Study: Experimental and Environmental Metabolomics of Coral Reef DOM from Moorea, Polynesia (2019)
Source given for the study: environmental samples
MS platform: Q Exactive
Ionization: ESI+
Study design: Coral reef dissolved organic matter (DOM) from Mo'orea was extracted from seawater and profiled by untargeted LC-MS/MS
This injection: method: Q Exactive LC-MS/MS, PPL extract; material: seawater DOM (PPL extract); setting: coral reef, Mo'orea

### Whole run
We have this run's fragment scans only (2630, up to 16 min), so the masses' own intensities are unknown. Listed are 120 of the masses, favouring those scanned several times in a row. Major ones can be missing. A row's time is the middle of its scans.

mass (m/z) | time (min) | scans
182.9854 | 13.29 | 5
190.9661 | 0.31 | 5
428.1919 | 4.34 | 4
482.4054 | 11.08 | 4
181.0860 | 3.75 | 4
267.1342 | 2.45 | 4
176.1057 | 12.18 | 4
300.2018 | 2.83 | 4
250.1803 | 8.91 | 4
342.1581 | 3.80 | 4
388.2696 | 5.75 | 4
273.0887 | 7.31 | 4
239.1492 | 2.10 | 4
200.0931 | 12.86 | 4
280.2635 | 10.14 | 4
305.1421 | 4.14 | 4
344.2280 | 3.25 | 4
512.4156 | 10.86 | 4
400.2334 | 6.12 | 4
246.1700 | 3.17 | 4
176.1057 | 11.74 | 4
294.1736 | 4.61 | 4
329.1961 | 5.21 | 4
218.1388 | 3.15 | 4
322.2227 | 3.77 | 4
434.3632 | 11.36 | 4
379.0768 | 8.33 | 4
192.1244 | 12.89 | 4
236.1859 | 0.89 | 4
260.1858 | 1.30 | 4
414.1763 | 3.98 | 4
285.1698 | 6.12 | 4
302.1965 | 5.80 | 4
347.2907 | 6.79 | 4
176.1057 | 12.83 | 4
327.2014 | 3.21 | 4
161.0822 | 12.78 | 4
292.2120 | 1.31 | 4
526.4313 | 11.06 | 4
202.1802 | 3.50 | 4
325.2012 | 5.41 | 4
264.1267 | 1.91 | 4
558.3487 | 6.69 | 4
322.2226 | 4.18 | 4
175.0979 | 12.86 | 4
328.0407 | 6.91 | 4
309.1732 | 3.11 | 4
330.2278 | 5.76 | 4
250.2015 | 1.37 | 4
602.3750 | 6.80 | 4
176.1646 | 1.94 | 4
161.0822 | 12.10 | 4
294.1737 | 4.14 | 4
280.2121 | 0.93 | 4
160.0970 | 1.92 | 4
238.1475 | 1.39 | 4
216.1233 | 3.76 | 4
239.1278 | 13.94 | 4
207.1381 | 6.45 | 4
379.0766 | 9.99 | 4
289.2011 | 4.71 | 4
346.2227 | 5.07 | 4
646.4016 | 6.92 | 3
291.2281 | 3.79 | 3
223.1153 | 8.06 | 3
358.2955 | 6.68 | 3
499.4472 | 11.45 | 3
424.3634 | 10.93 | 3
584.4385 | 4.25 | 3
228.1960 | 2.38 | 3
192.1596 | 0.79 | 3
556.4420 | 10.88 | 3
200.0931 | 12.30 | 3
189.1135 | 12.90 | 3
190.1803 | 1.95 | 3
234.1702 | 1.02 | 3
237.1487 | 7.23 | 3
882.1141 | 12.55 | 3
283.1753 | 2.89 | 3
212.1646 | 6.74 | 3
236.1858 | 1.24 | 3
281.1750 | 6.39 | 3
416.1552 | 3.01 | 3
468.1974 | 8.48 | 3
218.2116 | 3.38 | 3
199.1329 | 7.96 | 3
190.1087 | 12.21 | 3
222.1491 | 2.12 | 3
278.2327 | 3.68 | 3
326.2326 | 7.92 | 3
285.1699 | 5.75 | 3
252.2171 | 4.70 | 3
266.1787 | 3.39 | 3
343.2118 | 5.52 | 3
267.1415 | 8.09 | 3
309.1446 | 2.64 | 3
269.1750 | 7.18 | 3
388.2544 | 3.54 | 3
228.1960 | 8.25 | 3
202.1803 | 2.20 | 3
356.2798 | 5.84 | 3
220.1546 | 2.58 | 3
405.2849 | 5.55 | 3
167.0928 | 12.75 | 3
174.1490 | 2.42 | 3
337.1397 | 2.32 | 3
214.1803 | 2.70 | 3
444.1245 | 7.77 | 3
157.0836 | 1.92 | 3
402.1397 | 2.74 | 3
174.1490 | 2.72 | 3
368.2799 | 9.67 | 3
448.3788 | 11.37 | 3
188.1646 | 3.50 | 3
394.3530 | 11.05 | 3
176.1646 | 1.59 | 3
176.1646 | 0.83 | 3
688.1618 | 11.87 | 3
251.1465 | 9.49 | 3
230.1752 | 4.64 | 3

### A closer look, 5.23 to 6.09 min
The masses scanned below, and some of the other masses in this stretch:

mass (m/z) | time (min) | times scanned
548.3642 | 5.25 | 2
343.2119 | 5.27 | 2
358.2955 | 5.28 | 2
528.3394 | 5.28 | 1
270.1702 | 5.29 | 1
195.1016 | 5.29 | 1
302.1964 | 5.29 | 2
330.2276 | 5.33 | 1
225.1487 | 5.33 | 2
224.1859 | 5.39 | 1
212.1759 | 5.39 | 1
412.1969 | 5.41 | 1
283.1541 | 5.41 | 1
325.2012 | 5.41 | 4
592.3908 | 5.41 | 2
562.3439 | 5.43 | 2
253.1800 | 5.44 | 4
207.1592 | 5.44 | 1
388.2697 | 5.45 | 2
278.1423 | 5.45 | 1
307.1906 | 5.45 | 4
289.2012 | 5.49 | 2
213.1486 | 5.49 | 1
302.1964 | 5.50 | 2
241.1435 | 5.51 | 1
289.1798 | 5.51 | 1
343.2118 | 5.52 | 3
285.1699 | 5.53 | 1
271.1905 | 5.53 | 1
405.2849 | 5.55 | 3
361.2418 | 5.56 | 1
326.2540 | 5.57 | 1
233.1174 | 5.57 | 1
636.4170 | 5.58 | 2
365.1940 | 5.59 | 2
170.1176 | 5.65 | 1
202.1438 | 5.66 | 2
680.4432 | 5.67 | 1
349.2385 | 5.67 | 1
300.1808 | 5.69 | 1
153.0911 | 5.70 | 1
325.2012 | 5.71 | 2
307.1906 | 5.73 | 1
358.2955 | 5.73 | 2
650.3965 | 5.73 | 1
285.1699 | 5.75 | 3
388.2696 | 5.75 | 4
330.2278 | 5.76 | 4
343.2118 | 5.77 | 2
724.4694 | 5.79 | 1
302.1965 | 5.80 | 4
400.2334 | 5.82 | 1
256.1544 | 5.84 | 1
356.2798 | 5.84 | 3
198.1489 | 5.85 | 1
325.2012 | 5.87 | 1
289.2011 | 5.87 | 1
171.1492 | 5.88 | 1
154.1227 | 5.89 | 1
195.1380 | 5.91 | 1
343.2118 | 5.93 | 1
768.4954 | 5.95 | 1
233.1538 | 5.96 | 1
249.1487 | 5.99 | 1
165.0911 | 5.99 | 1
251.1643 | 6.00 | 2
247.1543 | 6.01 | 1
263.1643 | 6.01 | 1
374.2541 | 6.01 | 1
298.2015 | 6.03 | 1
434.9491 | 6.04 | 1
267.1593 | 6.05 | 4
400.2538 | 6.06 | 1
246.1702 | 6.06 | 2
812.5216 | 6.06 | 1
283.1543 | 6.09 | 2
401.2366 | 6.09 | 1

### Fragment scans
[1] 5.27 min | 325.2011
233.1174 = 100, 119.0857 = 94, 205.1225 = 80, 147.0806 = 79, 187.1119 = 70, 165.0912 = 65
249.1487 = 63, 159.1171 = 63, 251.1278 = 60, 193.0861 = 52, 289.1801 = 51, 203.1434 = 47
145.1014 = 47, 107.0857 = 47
Ion formula C18H29O5+; adduct and structure open.
Peaks:
107.0857 C8H11+
119.0857 C9H11+
145.1014 C11H13+
147.0806 C10H11O+
159.1171 C12H15+
165.0912 C10H13O2+
193.0861 C11H13O3+
203.1434 C14H19O+
205.1225 C13H17O2+
249.1487 C15H21O3+ loss of C3H8O2
251.1278 C14H19O4+ loss of C4H10O
289.1801 C18H25O3+ loss of 2 H2O

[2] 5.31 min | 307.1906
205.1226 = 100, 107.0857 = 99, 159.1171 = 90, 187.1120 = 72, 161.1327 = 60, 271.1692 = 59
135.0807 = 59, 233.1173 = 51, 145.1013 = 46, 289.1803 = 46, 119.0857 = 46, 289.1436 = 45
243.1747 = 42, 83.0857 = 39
Ion formula C18H27O4+; adduct and structure open.
Peaks:
83.0857 C6H11+
107.0857 C8H11+
119.0857 C9H11+
135.0807 C9H11O+
145.1013 C11H13+
159.1171 C12H15+
161.1327 C12H17+
187.1120 C13H15O+
205.1226 C13H17O2+
233.1173 C14H17O3+ loss of C4H10O
243.1747 C17H23O+ loss of CH2O2 + H2O
271.1692 C18H23O2+ loss of 2 H2O
289.1803 C18H25O3+ loss of H2O

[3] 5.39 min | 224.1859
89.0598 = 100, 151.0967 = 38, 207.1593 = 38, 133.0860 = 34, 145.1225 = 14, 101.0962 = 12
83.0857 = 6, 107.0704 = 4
C10H22O4, seen as [M+NH4]+; assigned to Triethylene glycol monobutyl ether, CCCCOCCOCCOCCO. Likely class: Organooxygen compounds.
Peaks:
83.0857 C6H11+
89.0598 C4H9O2+
101.0962 C6H13O+
145.1225 C8H17O2+
151.0967 C6H15O4+ loss of C4H11N
207.1593 C10H23O4+ loss of NH3
Structure candidates for C10H22O4 [M+NH4]+, most likely first:
Triethylene glycol monobutyl ether, CCCCOCCOCCOCCO, p=0.96
something else, p=0.04

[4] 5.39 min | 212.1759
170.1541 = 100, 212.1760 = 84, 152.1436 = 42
C11H22N3O+; most likely C11H21N3O as [M+H]+. No structure assigned.
Peaks:
152.1436 C10H18N+ loss of CH4N2O
170.1541 C10H20NO+ loss of CH2N2
212.1760 C11H22N3O+ precursor

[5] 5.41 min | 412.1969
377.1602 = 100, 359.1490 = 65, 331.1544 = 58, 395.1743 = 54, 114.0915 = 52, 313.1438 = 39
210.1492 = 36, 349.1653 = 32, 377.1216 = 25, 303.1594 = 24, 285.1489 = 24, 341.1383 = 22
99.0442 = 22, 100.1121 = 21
Ion formula C20H30NO8+; adduct and structure open.
Peaks:
99.0442 C5H7O2+
210.1492 C12H20NO2+
285.1489 C18H21O3+
303.1594 C18H23O4+
313.1438 C19H21O4+
331.1544 C19H23O5+
341.1383 C20H21O5+
349.1653 C19H25O6+ loss of CH5NO2
359.1490 C20H23O6+ loss of 2 H2O + NH3
377.1602 C20H25O7+ loss of H2O + NH3

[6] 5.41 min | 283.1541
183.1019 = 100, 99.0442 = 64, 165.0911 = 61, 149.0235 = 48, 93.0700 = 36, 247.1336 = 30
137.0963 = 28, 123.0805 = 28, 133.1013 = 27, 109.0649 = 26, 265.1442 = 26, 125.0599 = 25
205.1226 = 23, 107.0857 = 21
Ion formula C15H23O5+; adduct and structure open.
Peaks:
93.0700 C7H9+
99.0442 C5H7O2+
107.0857 C8H11+
109.0649 C7H9O+
123.0805 C8H11O+
125.0599 C7H9O2+
133.1013 C10H13+
137.0963 C9H13O+
149.0235 C8H5O3+
165.0911 C10H13O2+
183.1019 C10H15O3+
205.1226 C13H17O2+ loss of C2H6O3
247.1336 C15H19O3+ loss of 2 H2O
265.1442 C15H21O4+ loss of H2O

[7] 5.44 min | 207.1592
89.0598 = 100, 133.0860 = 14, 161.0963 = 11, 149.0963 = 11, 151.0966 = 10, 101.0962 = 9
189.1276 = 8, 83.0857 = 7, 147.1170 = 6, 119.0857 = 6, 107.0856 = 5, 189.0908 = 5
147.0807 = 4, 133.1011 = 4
Appears at about the same time as scan 3, and the two masses fit one molecule, C10H22O4, as [M+NH4]+ there and [M+H]+ here. Tentatively Triethylene glycol monobutyl ether, CCCCOCCOCCOCCO or a related isomer (C10H22O4, [M+H]+).
Peaks:
83.0857 C6H11+
89.0598 C4H9O2+
101.0962 C6H13O+
107.0856 C8H11+
119.0857 C9H11+
133.0860 C6H13O3+ loss of C4H10O
151.0966 C6H15O4+ loss of C4H8

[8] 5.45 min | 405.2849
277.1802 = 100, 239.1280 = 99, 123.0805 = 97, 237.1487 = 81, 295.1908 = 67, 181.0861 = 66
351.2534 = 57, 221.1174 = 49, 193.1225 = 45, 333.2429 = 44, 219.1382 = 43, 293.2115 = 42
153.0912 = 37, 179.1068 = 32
Neutral losses: 3 H2O to 351.2534. Small ions: 153.0912 C9H13O2+, 123.0805 C8H11O+. Formula candidates: C21H41O7+ 0.15. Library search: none.

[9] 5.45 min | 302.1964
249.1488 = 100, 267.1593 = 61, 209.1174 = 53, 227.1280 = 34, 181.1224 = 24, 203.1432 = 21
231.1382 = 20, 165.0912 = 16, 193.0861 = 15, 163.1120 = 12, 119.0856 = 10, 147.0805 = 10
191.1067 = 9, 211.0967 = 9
Ion formula C15H28NO5+; adduct and structure open.
Peaks:
119.0856 C9H11+
147.0805 C10H11O+
163.1120 C11H15O+
165.0912 C10H13O2+
181.1224 C11H17O2+
191.1067 C12H15O2+
203.1432 C14H19O+
209.1174 C12H17O3+
227.1280 C12H19O4+ loss of C3H9NO
231.1382 C15H19O2+
249.1488 C15H21O3+ loss of 2 H2O + NH3
267.1593 C15H23O4+ loss of H2O + NH3

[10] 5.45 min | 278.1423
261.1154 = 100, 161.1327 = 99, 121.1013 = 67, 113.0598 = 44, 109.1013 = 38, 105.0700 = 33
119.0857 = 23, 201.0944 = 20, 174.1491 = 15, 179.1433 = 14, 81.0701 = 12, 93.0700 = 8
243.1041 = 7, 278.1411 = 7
C12H24NO4S+; most likely C12H20O4S as [M+NH4]+. No structure assigned.
Peaks:
81.0701 C6H9+
93.0700 C7H9+
105.0700 C8H9+
109.1013 C8H13+
113.0598 C6H9O2+
119.0857 C9H11+
121.1013 C9H13+
174.1491 C9H20NO2+
179.1433 C12H19O+
201.0944 C10H17O2S+ loss of C2H7NO2
261.1154 C12H21O4S+ loss of NH3
278.1411 C12H24NO4S+ precursor

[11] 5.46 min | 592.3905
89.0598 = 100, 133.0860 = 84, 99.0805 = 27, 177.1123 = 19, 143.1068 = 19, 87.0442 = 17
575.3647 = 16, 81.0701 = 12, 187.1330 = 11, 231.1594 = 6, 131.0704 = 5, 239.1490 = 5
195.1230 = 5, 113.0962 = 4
C26H58NO13+; most likely C26H54O13 as [M+NH4]+. No structure assigned. Likely class: Organooxygen compounds.
Peaks:
81.0701 C6H9+
87.0442 C4H7O2+
89.0598 C4H9O2+
99.0805 C6H11O+
131.0704 C6H11O3+
133.0860 C6H13O3+
143.1068 C8H15O2+
177.1123 C8H17O4+
187.1330 C10H19O3+
195.1230 C8H19O5+
231.1594 C12H23O4+
239.1490 C10H23O6+
575.3647 C26H55O13+ loss of NH3

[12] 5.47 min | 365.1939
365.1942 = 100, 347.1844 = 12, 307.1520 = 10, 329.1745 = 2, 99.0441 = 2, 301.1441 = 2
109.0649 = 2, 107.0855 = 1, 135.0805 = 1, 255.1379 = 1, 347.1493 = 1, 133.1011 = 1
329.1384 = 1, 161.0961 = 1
C18H30NaO6+; most likely C18H30O6 as [M+Na]+. No structure assigned.
Peaks:
99.0441 C5H7O2+
107.0855 C8H11+
109.0649 C7H9O+
133.1011 C10H13+
135.0805 C9H11O+
161.0961 C11H13O+
255.1379 C17H19O2+
307.1520 C15H24NaO5+ loss of C3H6O
365.1942 C18H30NaO6+ precursor

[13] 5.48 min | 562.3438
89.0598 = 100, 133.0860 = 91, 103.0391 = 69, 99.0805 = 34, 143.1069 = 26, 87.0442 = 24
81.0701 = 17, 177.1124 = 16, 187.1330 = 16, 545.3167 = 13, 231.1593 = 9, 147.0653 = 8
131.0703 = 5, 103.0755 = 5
C24H52NO13+; most likely C24H48O13 as [M+NH4]+. No structure assigned.
Peaks:
81.0701 C6H9+
87.0442 C4H7O2+
89.0598 C4H9O2+
99.0805 C6H11O+
103.0391 C4H7O3+
103.0755 C5H11O2+
131.0703 C6H11O3+
133.0860 C6H13O3+
143.1069 C8H15O2+
147.0653 C6H11O4+
177.1124 C8H17O4+
187.1330 C10H19O3+
231.1593 C12H23O4+
545.3167 C24H49O13+ loss of NH3

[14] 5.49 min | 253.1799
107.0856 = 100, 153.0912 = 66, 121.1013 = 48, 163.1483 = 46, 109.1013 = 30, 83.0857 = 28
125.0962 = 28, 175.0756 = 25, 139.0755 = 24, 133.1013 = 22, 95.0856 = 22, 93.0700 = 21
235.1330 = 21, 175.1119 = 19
Ion formula C15H25O3+; adduct and structure open.
Peaks:
83.0857 C6H11+
93.0700 C7H9+
95.0856 C7H11+
107.0856 C8H11+
109.1013 C8H13+
121.1013 C9H13+
125.0962 C8H13O+
133.1013 C10H13+
139.0755 C8H11O2+
153.0912 C9H13O2+
163.1483 C12H19+ loss of C3H6O3
175.1119 C12H15O+

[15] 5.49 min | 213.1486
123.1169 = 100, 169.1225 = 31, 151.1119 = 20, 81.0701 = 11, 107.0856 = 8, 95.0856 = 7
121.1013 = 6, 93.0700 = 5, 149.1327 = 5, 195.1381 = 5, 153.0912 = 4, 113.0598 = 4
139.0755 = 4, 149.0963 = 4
Ion formula C12H21O3+; adduct and structure open.
Peaks:
81.0701 C6H9+
93.0700 C7H9+
95.0856 C7H11+
107.0856 C8H11+
113.0598 C6H9O2+
121.1013 C9H13+ loss of C3H8O3
123.1169 C9H15+ loss of C3H6O3
149.1327 C11H17+ loss of CH2O2 + H2O
151.1119 C10H15O+ loss of C2H6O2
153.0912 C9H13O2+ loss of C3H8O
169.1225 C10H17O2+ loss of C2H4O
195.1381 C12H19O2+ loss of H2O

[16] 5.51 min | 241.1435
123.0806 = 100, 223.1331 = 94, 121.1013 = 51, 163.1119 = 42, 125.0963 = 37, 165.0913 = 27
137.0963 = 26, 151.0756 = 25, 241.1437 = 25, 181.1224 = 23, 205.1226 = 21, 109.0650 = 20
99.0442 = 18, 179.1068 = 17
Ion formula C13H21O4+; adduct and structure open.
Peaks:
99.0442 C5H7O2+
109.0650 C7H9O+
121.1013 C9H13+
123.0806 C8H11O+
125.0963 C8H13O+
137.0963 C9H13O+
151.0756 C9H11O2+ loss of C4H10O2
163.1119 C11H15O+ loss of C2H6O3
165.0913 C10H13O2+ loss of C3H8O2
179.1068 C11H15O2+ loss of C2H6O2
181.1224 C11H17O2+ loss of C2H4O2
205.1226 C13H17O2+ loss of 2 H2O
223.1331 C13H19O3+ loss of H2O
241.1437 C13H21O4+ precursor

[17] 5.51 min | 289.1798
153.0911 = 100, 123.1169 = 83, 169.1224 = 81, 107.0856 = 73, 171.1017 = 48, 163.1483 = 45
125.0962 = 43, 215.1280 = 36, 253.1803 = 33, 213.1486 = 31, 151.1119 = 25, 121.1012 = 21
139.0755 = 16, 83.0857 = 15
Ion formula C18H25O3+; adduct and structure open.
Peaks:
83.0857 C6H11+
107.0856 C8H11+
121.1012 C9H13+
123.1169 C9H15+
125.0962 C8H13O+
139.0755 C8H11O2+
151.1119 C10H15O+
153.0911 C9H13O2+
163.1483 C12H19+
169.1224 C10H17O2+
171.1017 C9H15O3+
213.1486 C12H21O3+ loss of C6H4

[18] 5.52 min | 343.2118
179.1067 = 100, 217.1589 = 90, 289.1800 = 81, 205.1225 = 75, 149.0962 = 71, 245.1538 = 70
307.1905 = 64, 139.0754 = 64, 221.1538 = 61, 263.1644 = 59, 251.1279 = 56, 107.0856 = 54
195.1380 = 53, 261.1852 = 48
Elutes with scan 12, and the two masses fit one molecule, C18H30O6, as [M+Na]+ there and [M+H]+ here. That would make the ion C18H31O6+.
Peaks:
107.0856 C8H11+
139.0754 C8H11O2+
149.0962 C10H13O+
179.1067 C11H15O2+
195.1380 C12H19O2+
217.1589 C15H21O+
221.1538 C14H21O2+
245.1538 C16H21O2+
261.1852 C17H25O2+
263.1644 C16H23O3+
289.1800 C18H25O3+ loss of 3 H2O
307.1905 C18H27O4+ loss of 2 H2O

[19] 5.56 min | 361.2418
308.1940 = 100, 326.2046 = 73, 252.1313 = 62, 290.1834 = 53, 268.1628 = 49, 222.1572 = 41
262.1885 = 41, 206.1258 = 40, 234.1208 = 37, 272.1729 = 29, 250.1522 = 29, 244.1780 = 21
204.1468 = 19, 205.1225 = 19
Tentative composition C18H34NO6+. The selected precursor is its M+1 isotope peak.

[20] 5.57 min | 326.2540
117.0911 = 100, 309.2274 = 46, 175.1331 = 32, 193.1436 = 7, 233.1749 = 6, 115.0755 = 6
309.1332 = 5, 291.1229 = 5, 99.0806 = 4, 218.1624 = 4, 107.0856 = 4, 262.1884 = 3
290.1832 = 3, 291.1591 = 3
Tentatively PPG (5), CC(O)COC(C)COC(C)COC(C)COC(C)CO or a related isomer (C15H32O6, [M+NH4]+).
Peaks:
99.0806 C6H11O+
115.0755 C6H11O2+
117.0911 C6H13O2+
175.1331 C9H19O3+
193.1436 C9H21O4+
233.1749 C12H25O4+
309.2274 C15H33O6+ loss of NH3
Structure candidates for C15H32O6 [M+NH4]+, most likely first:
PPG (5), CC(O)COC(C)COC(C)COC(C)COC(C)CO, p=0.32
OCCCOCCCOCCCOCCCOCCCO, p=0.22
CC(O)COCC(C)OCC(C)OCC(C)OCC(C)O (in silico), p=0.06
CC(O)COC(C)COCC(C)OCC(C)OCC(C)O, p=0.04
CC(O)COCC(C)OC(C)COCC(C)OC(C)CO, p=0.03
something else, p=0.33

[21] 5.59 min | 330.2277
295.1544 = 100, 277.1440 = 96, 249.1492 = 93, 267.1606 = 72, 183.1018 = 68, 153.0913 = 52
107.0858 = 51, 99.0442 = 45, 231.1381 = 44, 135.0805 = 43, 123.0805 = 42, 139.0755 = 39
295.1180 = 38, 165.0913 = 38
Tentative composition C17H32NO5+.
Peaks:
99.0442 C5H7O2+
107.0858 C8H11+
123.0805 C8H11O+
135.0805 C9H11O+
139.0755 C8H11O2+
153.0913 C9H13O2+
165.0913 C10H13O2+
183.1018 C10H15O3+
231.1381 C15H19O2+
249.1492 C15H21O3+

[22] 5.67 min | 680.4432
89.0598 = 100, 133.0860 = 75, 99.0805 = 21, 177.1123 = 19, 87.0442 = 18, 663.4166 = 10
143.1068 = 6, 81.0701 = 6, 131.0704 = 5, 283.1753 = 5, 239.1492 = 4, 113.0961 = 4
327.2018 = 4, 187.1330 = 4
Tentatively OCCOCCOCCOCCOCCOCCOCCCCOCCOCCOCCOCCOCCOCCOCCO or a related isomer (C30H62O15, [M+NH4]+).
Peaks:
81.0701 C6H9+
87.0442 C4H7O2+
89.0598 C4H9O2+
99.0805 C6H11O+
131.0704 C6H11O3+
133.0860 C6H13O3+
143.1068 C8H15O2+
177.1123 C8H17O4+
239.1492 C10H23O6+
283.1753 C12H27O7+
663.4166 C30H63O15+ loss of NH3

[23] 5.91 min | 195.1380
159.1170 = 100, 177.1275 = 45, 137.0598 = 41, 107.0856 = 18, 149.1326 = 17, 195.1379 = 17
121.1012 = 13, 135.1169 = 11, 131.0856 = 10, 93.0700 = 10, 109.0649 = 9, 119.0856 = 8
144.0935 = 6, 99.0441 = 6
Ion formula C12H19O2+; adduct and structure open.
Peaks:
93.0700 C7H9+
99.0441 C5H7O2+ loss of C7H12
107.0856 C8H11+ loss of C4H8O2
109.0649 C7H9O+ loss of C5H10O
119.0856 C9H11+ loss of C3H8O2
121.1012 C9H13+ loss of C3H6O2
131.0856 C10H11+
135.1169 C10H15+ loss of C2H4O2
137.0598 C8H9O2+ loss of C4H10
149.1326 C11H17+ loss of CH2O2
159.1170 C12H15+ loss of 2 H2O
177.1275 C12H17O+ loss of H2O
195.1379 C12H19O2+ precursor

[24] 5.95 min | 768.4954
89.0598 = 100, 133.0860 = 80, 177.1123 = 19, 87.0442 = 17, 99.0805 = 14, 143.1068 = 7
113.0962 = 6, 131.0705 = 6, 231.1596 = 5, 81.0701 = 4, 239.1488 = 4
C34H74NO17+; most likely C34H70O17 as [M+NH4]+. No structure assigned. Likely class: Organooxygen compounds.
Peaks:
81.0701 C6H9+
87.0442 C4H7O2+
89.0598 C4H9O2+
99.0805 C6H11O+
113.0962 C7H13O+
131.0705 C6H11O3+
133.0860 C6H13O3+
143.1068 C8H15O2+
177.1123 C8H17O4+
231.1596 C12H23O4+
Structure candidates for C34H70O17 [M+NH4]+, most likely first:
CCC(CO)(COCCOCCOCCOCCOCCOCCOCCO)COCCOCCOCCOCCOCCOCCOCCO (in silico), p=0.07
CCC(COCCOCCOCCOCCO)(COCCOCCOCCOCCOCCO)COCCOCCOCCOCCOCCO (in silico), p=0.04
something else, p=0.89

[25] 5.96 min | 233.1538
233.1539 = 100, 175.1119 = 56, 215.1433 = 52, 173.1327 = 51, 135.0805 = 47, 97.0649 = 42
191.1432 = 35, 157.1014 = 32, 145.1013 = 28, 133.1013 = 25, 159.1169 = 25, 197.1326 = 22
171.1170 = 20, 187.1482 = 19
Ion formula C15H21O2+; adduct and structure open.
Peaks:
97.0649 C6H9O+
133.1013 C10H13+
135.0805 C9H11O+ loss of C6H10O
145.1013 C11H13+ loss of C4H8O2
157.1014 C12H13+ loss of C3H8O2
159.1169 C12H15+ loss of C3H6O2
171.1170 C13H15+ loss of C2H6O2
173.1327 C13H17+ loss of C2H4O2
175.1119 C12H15O+ loss of C3H6O
187.1482 C14H19+ loss of CH2O2
191.1432 C13H19O+ loss of C2H2O
197.1326 C15H17+ loss of 2 H2O
215.1433 C15H19O+ loss of H2O
233.1539 C15H21O2+ precursor

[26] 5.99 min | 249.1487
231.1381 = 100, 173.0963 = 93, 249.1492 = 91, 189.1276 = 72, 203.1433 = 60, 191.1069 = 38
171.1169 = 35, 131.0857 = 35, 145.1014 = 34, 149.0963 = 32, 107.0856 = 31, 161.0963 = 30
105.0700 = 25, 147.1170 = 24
Ion formula C15H21O3+; adduct and structure open.
Peaks:
105.0700 C8H9+
107.0856 C8H11+
131.0857 C10H11+
145.1014 C11H13+
147.1170 C11H15+
149.0963 C10H13O+
161.0963 C11H13O+ loss of C4H8O2
171.1169 C13H15+ loss of C2H6O3
173.0963 C12H13O+ loss of C3H8O2
189.1276 C13H17O+ loss of C2H4O2
191.1069 C12H15O2+ loss of C3H6O
203.1433 C14H19O+ loss of CH2O2
231.1381 C15H19O2+ loss of H2O
249.1492 C15H21O3+ precursor

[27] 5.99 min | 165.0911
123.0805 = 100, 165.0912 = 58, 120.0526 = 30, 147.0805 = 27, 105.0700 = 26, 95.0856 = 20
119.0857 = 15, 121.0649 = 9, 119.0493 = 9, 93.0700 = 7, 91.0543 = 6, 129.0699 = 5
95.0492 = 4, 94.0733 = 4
Ion formula C10H13O2+; adduct and structure open.
Peaks:
91.0543 C7H7+ loss of C3H6O2
93.0700 C7H9+ loss of C3H4O2
95.0856 C7H11+ loss of C3H2O2
105.0700 C8H9+ loss of C2H4O2
119.0493 C8H7O+ loss of C2H6O
119.0857 C9H11+ loss of CH2O2
121.0649 C8H9O+ loss of C2H4O
123.0805 C8H11O+ loss of C2H2O
129.0699 C10H9+ loss of 2 H2O
147.0805 C10H11O+ loss of H2O
165.0912 C10H13O2+ precursor

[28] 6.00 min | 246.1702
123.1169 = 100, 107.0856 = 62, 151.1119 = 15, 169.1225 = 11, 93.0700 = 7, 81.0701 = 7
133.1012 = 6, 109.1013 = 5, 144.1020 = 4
Ion formula C12H24NO4+; adduct and structure open.
Peaks:
81.0701 C6H9+
93.0700 C7H9+
107.0856 C8H11+
109.1013 C8H13+
123.1169 C9H15+
133.1012 C10H13+
151.1119 C10H15O+
169.1225 C10H17O2+ loss of C2H7NO2

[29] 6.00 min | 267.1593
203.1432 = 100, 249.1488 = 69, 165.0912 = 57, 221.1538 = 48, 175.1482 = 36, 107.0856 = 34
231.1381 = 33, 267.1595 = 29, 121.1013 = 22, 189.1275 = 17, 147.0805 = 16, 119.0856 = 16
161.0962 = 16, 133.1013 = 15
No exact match. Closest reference: parthenolide, C=C1C(=O)OC2C1CCC(C)=CCCC1(C)OC21 ([M+H]+ 249.1485), shifted by +18.0106 (+H2O). 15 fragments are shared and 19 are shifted. That gives C15H23O4+. Probably water added: a hydrated form, or a less dehydrated ion of the same compound; the site is not known. The link is tentative.
Peaks:
107.0856 C8H11+
119.0856 C9H11+
121.1013 C9H13+
133.1013 C10H13+
147.0805 C10H11O+
161.0962 C11H13O+
165.0912 C10H13O2+
175.1482 C13H19+ loss of C2H4O4
189.1275 C13H17O+ loss of C2H6O3
203.1432 C14H19O+ loss of CH2O2 + H2O
221.1538 C14H21O2+ loss of CH2O2
231.1381 C15H19O2+ loss of 2 H2O
249.1488 C15H21O3+ loss of H2O
267.1595 C15H23O4+ precursor

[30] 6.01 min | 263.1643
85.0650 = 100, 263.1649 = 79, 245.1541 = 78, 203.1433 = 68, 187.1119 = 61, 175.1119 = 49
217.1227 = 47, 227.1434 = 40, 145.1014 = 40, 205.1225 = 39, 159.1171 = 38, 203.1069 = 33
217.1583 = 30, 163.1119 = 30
Ion formula C16H23O3+; adduct and structure open.
Peaks:
85.0650 C5H9O+
145.1014 C11H13+
159.1171 C12H15+
163.1119 C11H15O+
175.1119 C12H15O+ loss of C4H8O2
187.1119 C13H15O+ loss of C3H8O2
203.1069 C13H15O2+ loss of C3H8O
203.1433 C14H19O+ loss of C2H4O2
205.1225 C13H17O2+ loss of C3H6O
217.1227 C14H17O2+ loss of C2H6O
217.1583 C15H21O+ loss of CH2O2
227.1434 C16H19O+ loss of 2 H2O
245.1541 C16H21O2+ loss of H2O
263.1649 C16H23O3+ precursor

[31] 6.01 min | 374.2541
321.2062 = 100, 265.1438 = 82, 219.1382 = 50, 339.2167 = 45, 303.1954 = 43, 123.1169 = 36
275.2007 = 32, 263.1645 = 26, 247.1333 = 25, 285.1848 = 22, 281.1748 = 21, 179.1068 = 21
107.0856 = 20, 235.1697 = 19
C19H36NO6+; most likely C19H32O6 as [M+NH4]+. No structure assigned.
Peaks:
107.0856 C8H11+
123.1169 C9H15+
179.1068 C11H15O2+
263.1645 C16H23O3+
275.2007 C18H27O2+
281.1748 C16H25O4+
285.1848 C19H25O2+
303.1954 C19H27O3+
321.2062 C19H29O4+ loss of 2 H2O + NH3
339.2167 C19H31O5+ loss of H2O + NH3

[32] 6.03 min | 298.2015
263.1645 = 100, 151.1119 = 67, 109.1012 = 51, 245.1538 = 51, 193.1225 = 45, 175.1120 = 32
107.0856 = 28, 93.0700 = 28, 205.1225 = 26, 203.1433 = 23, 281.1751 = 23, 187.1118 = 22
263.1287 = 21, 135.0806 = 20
Ion formula C16H28NO4+; adduct and structure open.
Peaks:
93.0700 C7H9+
107.0856 C8H11+
109.1012 C8H13+
135.0806 C9H11O+
151.1119 C10H15O+
187.1118 C13H15O+
193.1225 C12H17O2+
203.1433 C14H19O+
205.1225 C13H17O2+
245.1538 C16H21O2+ loss of 2 H2O + NH3
263.1645 C16H23O3+ loss of H2O + NH3
281.1751 C16H25O4+ loss of NH3

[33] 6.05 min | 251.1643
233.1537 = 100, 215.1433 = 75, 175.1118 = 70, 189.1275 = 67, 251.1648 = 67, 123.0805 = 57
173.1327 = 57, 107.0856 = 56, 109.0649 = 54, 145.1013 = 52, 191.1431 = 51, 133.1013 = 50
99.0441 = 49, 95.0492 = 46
C15H23O3+; most likely C15H22O3 as [M+H]+. No structure assigned.
Peaks:
95.0492 C6H7O+
99.0441 C5H7O2+
107.0856 C8H11+
109.0649 C7H9O+
123.0805 C8H11O+
133.1013 C10H13+
145.1013 C11H13+
173.1327 C13H17+ loss of C2H6O3
175.1118 C12H15O+ loss of C3H8O2
189.1275 C13H17O+ loss of C2H6O2
191.1431 C13H19O+ loss of C2H4O2
215.1433 C15H19O+ loss of 2 H2O
233.1537 C15H21O2+ loss of H2O
251.1648 C15H23O3+ precursor

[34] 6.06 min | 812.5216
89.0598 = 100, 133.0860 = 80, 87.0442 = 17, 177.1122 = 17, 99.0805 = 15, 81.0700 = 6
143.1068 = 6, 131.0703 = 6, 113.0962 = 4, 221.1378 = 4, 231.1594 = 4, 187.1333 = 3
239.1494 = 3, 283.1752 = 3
C36H78NO18+; most likely C36H74O18 as [M+NH4]+. No structure assigned. Likely class: Organooxygen compounds.
Peaks:
81.0700 C6H9+
87.0442 C4H7O2+
89.0598 C4H9O2+
99.0805 C6H11O+
113.0962 C7H13O+
131.0703 C6H11O3+
133.0860 C6H13O3+
143.1068 C8H15O2+
177.1122 C8H17O4+

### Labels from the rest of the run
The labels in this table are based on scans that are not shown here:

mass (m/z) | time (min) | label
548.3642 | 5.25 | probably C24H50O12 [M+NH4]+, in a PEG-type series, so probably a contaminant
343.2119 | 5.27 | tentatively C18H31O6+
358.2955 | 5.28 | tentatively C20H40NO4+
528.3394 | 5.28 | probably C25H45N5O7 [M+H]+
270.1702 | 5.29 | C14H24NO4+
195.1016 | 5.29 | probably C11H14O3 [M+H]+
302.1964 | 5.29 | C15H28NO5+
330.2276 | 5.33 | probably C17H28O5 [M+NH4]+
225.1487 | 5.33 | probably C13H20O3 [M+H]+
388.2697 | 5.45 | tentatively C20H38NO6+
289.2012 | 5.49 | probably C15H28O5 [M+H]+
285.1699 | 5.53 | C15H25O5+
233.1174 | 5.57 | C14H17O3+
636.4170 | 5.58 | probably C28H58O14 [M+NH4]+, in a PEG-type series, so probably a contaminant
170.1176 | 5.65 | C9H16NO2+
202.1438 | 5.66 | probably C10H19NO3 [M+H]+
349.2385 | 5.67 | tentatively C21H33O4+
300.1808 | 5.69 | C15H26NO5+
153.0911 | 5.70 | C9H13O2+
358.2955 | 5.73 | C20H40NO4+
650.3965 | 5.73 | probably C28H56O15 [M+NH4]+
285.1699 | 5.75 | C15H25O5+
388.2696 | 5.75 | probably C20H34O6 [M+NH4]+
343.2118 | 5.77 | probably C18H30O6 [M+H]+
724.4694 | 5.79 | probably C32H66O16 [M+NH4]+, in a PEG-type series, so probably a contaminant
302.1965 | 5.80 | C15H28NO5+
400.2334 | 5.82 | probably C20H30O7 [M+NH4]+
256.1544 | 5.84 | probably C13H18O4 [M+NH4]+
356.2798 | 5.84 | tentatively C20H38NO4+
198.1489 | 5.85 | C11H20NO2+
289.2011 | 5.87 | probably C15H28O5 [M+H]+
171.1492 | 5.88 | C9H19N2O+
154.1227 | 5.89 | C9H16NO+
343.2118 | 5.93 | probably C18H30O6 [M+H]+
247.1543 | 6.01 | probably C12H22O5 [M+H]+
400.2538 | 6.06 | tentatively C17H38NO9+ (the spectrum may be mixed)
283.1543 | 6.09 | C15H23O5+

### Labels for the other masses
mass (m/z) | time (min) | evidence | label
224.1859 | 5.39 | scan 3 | Triethylene glycol monobutyl ether, C10H22O4 [M+NH4]+, usually a lab contaminant
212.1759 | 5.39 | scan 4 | probably C11H21N3O [M+H]+
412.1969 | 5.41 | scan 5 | C20H30NO8+
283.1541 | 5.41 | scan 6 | C15H23O5+
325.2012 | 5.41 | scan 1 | C18H29O5+
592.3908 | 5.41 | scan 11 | probably C26H54O13 [M+NH4]+, in a PEG-type series, so probably a contaminant
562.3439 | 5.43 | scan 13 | probably C24H48O13 [M+NH4]+, in a PEG-type series, so probably a contaminant
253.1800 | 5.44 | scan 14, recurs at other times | C15H25O3+ (perhaps background, or a peak's tail)
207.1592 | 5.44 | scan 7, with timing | probably [M+H]+ of the molecule that gives 224.1859 (Triethylene glycol monobutyl ether), usually a lab contaminant
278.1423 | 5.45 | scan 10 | probably C12H20O4S [M+NH4]+
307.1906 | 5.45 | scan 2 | C18H27O4+
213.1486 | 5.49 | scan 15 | C12H21O3+
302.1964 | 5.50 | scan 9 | C15H28NO5+
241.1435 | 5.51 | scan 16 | C13H21O4+
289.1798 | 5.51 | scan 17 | C18H25O3+
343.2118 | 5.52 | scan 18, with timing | probably [M+H]+ of the molecule that gives 365.1940 (C18H30O6)
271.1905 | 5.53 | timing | probably [M+H-H2O]+ of the molecule that gives 289.2012 (C15H28O5)
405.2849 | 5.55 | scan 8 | unlabelled
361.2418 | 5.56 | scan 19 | perhaps an isotope peak of C18H34NO6+
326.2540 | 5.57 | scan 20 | tentatively PPG (5) or an isomer, C15H32O6 [M+NH4]+, usually a lab contaminant
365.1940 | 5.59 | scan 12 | probably C18H30O6 [M+Na]+
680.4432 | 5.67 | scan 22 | tentatively OCCOCCOCCOCCOCCOCCOCCCCOCCOCCOCCOCCOCCOCCOCCO or an isomer, C30H62O15 [M+NH4]+, usually a lab contaminant
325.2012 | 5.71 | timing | probably [M+H-H2O]+ of the molecule that gives 343.2118 (C18H30O6)
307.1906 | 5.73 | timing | probably [M+H-2H2O]+ of the molecule that gives 343.2118 (C18H30O6)
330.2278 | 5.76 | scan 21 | tentatively C17H32NO5+
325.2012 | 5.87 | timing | probably [M+H-H2O]+ of the molecule that gives 343.2118 (C18H30O6)
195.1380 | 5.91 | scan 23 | C12H19O2+
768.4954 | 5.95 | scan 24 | probably C34H70O17 [M+NH4]+, in a PEG-type series, so probably a contaminant
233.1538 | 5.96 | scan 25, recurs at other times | C15H21O2+ (perhaps background, or a peak's tail)
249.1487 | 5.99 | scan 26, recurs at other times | C15H21O3+ (perhaps background, or a peak's tail)
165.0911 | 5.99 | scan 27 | C10H13O2+
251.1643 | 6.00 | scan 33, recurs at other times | probably C15H22O3 [M+H]+ (perhaps background, or a peak's tail)
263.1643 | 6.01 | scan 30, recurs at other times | C16H23O3+ (perhaps background, or a peak's tail)
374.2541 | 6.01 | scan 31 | probably C19H32O6 [M+NH4]+
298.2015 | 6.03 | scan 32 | C16H28NO4+
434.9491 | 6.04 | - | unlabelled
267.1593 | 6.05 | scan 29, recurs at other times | C15H23O4+ (perhaps background, or a peak's tail)
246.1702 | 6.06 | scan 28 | C12H24NO4+
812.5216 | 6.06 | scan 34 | probably C36H74O18 [M+NH4]+, in a PEG-type series, so probably a contaminant
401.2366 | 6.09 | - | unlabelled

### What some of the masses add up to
- At 5.39 min, 2 masses probably come from one molecule, Triethylene glycol monobutyl ether (C10H22O4), usually a lab contaminant: 224.1859 [M+NH4]+ and 207.1592 [M+H]+.
- At 5.49 min, 2 masses probably come from one molecule, C15H28O5: 289.2012 [M+H]+ and 271.1905 [M+H-H2O]+.
- At 5.59 min, 2 masses probably come from one molecule, C18H30O6: 365.1940 [M+Na]+ and 343.2118 [M+H]+.
- At 5.77 min, 3 masses probably come from one molecule, C18H30O6: 343.2118 [M+H]+, 325.2012 [M+H-H2O]+ and 307.1906 [M+H-2H2O]+.
- At 5.93 min, 2 masses probably come from one molecule, C18H30O6: 343.2118 [M+H]+ and 325.2012 [M+H-H2O]+.